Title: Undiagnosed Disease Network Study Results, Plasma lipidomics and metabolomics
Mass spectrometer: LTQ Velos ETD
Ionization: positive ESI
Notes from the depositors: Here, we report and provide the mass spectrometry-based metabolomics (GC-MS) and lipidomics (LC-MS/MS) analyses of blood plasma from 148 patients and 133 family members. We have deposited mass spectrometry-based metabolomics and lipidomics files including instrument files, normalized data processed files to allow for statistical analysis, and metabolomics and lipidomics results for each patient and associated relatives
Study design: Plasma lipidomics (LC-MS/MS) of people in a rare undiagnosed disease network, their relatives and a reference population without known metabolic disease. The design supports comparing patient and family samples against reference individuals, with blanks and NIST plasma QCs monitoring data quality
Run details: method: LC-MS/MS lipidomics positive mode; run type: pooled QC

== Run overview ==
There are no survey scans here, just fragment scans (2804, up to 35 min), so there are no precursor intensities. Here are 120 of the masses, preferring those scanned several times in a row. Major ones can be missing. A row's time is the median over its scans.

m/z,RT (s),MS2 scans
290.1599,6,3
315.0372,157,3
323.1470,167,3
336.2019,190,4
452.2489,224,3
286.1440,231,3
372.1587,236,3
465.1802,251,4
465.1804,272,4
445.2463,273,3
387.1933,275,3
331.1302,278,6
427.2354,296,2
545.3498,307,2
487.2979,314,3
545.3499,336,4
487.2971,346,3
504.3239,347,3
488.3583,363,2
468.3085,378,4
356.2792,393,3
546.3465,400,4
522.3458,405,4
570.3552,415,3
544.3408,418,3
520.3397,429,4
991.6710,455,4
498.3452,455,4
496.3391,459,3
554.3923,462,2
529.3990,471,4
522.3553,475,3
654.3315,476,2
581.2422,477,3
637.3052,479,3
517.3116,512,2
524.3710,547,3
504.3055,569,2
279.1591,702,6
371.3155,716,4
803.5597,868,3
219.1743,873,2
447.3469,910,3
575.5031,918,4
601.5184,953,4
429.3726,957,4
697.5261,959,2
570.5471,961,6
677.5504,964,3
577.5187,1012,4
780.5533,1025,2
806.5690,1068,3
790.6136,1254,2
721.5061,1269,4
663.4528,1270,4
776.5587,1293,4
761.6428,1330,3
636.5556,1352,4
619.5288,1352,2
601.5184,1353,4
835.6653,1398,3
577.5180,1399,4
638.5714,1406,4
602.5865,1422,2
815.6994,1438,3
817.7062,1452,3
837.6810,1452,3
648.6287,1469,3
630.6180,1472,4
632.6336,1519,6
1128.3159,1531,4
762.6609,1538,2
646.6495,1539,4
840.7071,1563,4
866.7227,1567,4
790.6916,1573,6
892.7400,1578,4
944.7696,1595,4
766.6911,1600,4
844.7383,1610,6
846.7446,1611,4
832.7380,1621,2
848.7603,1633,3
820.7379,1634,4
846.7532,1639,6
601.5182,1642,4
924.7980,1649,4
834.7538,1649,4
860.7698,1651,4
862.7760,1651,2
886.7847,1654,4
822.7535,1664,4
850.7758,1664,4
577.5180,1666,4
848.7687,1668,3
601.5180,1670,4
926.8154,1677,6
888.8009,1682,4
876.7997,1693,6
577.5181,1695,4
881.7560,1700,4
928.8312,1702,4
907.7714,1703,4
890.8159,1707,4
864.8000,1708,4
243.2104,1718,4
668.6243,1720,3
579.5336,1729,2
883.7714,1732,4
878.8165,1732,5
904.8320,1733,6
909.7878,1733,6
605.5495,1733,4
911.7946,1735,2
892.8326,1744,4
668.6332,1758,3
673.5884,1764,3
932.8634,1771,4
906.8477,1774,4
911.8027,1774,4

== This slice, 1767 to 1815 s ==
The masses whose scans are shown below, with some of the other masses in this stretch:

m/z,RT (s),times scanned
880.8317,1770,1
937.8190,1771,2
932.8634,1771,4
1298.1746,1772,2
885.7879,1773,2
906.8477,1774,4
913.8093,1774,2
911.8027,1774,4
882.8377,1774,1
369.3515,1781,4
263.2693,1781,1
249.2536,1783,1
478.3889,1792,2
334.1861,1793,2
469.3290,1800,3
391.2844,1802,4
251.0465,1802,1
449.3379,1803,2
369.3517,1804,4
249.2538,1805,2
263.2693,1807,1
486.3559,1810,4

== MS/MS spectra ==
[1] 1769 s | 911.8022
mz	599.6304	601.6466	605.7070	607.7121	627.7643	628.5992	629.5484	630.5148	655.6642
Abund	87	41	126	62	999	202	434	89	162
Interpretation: The ion is C57H108NaO6+. This scan alone may not settle the call.

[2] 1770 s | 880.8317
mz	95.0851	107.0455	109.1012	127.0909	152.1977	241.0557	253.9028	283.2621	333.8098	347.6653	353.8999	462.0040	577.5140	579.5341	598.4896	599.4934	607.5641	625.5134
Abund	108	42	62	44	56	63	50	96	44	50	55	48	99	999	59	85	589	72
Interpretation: triacylglycerol; TG 52:0; C55H106O6; [M+NH4]+.
Peak assignments: 607.5641 = C39H75O4+; 579.5341 = C37H71O4+; 283.2621 = C18H35O2+; 109.1012 = C8H13+; 95.0851 = C7H11+

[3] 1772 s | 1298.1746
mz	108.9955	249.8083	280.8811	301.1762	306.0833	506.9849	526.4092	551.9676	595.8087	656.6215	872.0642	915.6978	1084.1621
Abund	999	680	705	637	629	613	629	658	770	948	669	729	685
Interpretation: The ion is C90H153O4+. This ion alone may not settle the call.

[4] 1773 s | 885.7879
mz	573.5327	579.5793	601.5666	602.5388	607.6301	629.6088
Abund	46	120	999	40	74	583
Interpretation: Comes out with scan 2, and together they fit one molecule, C55H106O6, as [M+NH4]+ there and [M+Na]+ here. So this ion is probably C55H106NaO6+.

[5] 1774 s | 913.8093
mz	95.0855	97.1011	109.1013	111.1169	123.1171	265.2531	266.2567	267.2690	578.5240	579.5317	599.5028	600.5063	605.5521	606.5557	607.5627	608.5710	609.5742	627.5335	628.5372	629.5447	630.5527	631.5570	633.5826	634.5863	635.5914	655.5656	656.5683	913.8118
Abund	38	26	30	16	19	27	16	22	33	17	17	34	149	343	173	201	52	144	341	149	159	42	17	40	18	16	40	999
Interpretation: Best ion formula, uncertain: C57H108NaO6+. The selected precursor is its M+2 isotope peak.

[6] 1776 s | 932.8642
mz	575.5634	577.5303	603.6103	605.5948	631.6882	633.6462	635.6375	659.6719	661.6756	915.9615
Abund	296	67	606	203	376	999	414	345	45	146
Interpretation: Best ion formula, uncertain: C59H114NO6+.

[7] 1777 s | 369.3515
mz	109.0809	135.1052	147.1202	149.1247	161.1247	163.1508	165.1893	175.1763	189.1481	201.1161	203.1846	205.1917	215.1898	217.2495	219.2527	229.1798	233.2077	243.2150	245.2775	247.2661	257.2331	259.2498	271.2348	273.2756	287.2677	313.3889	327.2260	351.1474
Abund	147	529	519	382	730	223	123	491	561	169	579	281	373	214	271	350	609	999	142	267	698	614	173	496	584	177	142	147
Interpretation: The ion is C27H45+. This scan alone may not settle the call. Some main peaks are unassigned, so the spectrum may be mixed.

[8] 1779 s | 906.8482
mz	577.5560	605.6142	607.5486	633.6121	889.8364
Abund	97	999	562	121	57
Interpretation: Best ion formula, uncertain: C57H112NO6+. This scan alone may not settle the call.

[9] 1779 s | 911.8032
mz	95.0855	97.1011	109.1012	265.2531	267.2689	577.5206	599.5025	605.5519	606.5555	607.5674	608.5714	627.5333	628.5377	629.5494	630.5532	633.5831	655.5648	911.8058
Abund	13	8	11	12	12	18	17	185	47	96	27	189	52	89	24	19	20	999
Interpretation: Likely formula C57H108O6 ([M+Na]+, ion C57H108NaO6+).
Peak assignments: 911.8058 = C57H108NaO6+ precursor; 655.5648 = C41H76NaO4+; 633.5831 = C41H77O4+; 627.5333 = C39H72NaO4+; 607.5674 = C39H75O4+; 605.5519 = C39H73O4+; 599.5025 = C37H68NaO4+; 577.5206 = C37H69O4+; 267.2689 = C18H35O+; 265.2531 = C18H33O+; 109.1012 = C8H13+; 97.1011 = C7H13+; 95.0855 = C7H11+

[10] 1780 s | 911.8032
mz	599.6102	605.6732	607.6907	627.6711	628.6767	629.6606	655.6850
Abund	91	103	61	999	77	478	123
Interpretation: The ion is C57H108NaO6+. This scan alone may not settle the call.

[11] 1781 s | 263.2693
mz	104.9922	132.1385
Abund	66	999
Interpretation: Best ion formula, uncertain: C14H35N2O2+.
Peak assignments: 132.1385 = C7H18NO+ (C7H17NO lost)

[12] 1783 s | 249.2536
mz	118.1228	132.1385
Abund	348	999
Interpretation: Low-mass fragments fit 132.1385 C7H18NO+, 118.1228 C6H16NO+. No formula scored well. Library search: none.

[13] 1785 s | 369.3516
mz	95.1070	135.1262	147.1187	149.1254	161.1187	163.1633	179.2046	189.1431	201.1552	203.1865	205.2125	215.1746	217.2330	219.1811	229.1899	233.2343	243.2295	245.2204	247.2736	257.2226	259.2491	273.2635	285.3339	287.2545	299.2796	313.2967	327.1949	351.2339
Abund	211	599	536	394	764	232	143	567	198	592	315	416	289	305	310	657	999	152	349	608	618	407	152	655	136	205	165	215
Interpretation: Best ion formula, uncertain: C27H45+. This scan alone may not settle the call. Some main peaks are unassigned, so the spectrum may be mixed.

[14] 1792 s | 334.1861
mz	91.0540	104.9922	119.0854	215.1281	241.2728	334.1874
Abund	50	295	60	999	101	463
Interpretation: Ranked ion formulas (unconfirmed): C15H28NO7+ 0.56. If C15H28NO7+: fragments: 215.1281 C11H19O4+, 119.0854 C9H11+, 91.0540 C7H7+. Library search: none.

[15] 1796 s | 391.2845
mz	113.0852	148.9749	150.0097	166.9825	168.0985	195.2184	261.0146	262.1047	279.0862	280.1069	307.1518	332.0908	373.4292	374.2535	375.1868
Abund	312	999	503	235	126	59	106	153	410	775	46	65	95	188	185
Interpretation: The ion is C24H39O4+. This scan alone may not settle the call. Some main peaks are unassigned, so the spectrum may be mixed.

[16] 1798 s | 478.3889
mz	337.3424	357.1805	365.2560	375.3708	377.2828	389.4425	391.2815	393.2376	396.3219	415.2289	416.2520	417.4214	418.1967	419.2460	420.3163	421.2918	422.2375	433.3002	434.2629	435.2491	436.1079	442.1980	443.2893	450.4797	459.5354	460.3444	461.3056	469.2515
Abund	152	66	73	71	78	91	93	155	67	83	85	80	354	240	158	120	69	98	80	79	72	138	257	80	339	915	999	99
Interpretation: Best ion formula, uncertain: C29H52NO4+. This scan alone may not settle the call. Some main peaks are unassigned, so the spectrum may be mixed.

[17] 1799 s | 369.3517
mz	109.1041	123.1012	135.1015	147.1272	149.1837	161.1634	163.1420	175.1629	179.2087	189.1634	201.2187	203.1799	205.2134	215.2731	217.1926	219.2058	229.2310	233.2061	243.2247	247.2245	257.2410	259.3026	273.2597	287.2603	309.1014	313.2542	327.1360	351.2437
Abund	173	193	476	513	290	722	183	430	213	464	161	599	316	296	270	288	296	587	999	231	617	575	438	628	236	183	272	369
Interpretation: The ion is C27H45+. This scan alone may not settle the call. Some main peaks are unassigned, so the spectrum may be mixed.

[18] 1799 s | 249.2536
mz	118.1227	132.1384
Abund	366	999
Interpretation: Low-mass fragments fit 132.1384 C7H18NO+, 118.1227 C6H16NO+. No formula scored well. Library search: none.

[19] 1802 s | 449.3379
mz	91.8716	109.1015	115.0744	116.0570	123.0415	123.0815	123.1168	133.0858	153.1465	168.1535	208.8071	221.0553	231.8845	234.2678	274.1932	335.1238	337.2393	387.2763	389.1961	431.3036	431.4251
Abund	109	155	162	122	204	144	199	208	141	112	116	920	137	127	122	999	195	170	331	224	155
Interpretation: Best ion formula, uncertain: C26H45N2O4+. This scan alone may not settle the call.

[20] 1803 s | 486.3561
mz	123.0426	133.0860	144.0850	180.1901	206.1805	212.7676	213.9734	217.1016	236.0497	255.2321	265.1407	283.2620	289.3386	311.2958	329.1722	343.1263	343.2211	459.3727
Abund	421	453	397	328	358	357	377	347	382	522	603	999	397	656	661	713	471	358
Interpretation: Best ion formula, uncertain: C30H48NO4+. This scan alone may not settle the call.

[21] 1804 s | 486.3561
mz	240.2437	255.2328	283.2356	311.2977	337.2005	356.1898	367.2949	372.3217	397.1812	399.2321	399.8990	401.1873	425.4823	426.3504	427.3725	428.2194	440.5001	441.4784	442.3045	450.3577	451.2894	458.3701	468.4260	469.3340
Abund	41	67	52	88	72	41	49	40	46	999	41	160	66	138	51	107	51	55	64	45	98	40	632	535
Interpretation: Best ion formula, uncertain: C30H48NO4+. This scan alone may not settle the call.

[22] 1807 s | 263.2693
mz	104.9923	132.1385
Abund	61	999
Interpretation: Best ion formula, uncertain: C14H35N2O2+.
Peak assignments: 132.1385 = C7H18NO+ (C7H17NO lost)

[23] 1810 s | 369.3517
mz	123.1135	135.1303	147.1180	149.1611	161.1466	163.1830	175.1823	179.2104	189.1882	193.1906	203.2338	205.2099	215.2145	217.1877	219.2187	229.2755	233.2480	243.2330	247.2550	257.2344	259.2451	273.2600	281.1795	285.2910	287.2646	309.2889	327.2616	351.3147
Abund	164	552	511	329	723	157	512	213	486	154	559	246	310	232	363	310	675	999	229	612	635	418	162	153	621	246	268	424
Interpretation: The ion is C27H45+. This scan alone may not settle the call. Some main peaks are unassigned, so the spectrum may be mixed.

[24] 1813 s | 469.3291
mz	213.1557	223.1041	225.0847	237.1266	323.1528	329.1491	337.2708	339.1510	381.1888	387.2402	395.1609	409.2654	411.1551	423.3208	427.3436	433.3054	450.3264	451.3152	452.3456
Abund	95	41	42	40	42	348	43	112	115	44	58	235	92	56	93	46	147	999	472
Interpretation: Best ion formula, uncertain: C28H46NaO4+. This ion alone may not settle the call.

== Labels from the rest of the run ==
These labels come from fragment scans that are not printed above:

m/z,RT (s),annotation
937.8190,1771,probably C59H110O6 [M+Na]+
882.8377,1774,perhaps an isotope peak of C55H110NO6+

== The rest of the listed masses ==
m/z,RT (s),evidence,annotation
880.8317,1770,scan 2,"TG 52:0, C55H106O6 [M+NH4]+"
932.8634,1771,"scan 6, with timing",probably [M+NH4]+ of the molecule that gives 937.8190 (C59H110O6)
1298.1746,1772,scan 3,probably C90H153O4+
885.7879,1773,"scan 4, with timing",probably [M+Na]+ of the molecule that gives 880.8317 (TG 52:0)
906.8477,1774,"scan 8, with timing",probably [M+NH4]+ of the molecule that gives 911.8027 (C57H108O6)
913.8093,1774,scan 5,perhaps an isotope peak of C57H108NaO6+
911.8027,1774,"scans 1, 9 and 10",probably C57H108O6 [M+Na]+
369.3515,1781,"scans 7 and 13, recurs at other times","probably C27H45+ (the spectrum may be mixed) (perhaps background, or a peak's tail)"
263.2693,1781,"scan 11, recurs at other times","tentatively C14H35N2O2+ (perhaps background, or a peak's tail)"
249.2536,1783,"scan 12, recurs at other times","no label (perhaps background, or a peak's tail)"
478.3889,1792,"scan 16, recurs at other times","tentatively C29H52NO4+ (the spectrum may be mixed) (perhaps background, or a peak's tail)"
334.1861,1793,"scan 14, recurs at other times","no label (perhaps background, or a peak's tail)"
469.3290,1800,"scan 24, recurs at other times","tentatively C28H46NaO4+ (perhaps background, or a peak's tail)"
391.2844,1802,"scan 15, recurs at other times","probably C24H39O4+ (the spectrum may be mixed) (perhaps background, or a peak's tail)"
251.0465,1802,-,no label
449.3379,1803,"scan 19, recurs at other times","tentatively C26H45N2O4+ (perhaps background, or a peak's tail)"
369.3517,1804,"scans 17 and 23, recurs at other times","probably C27H45+ (the spectrum may be mixed) (perhaps background, or a peak's tail)"
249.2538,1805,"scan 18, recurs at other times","no label (perhaps background, or a peak's tail)"
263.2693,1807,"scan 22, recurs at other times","tentatively C14H35N2O2+ (perhaps background, or a peak's tail)"
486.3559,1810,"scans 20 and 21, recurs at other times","tentatively C30H48NO4+ (perhaps background, or a peak's tail)"

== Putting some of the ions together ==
- At 1770 s, 2 masses probably come from one molecule, TG 52:0 (C55H106O6): 880.8317 [M+NH4]+ and 885.7879 [M+Na]+.
- At 1771 s, 2 masses probably come from one molecule, C59H110O6: 937.8190 [M+Na]+ and 932.8634 [M+NH4]+.
- At 1774 s, 2 masses probably come from one molecule, C57H108O6: 911.8027 [M+Na]+ and 906.8477 [M+NH4]+.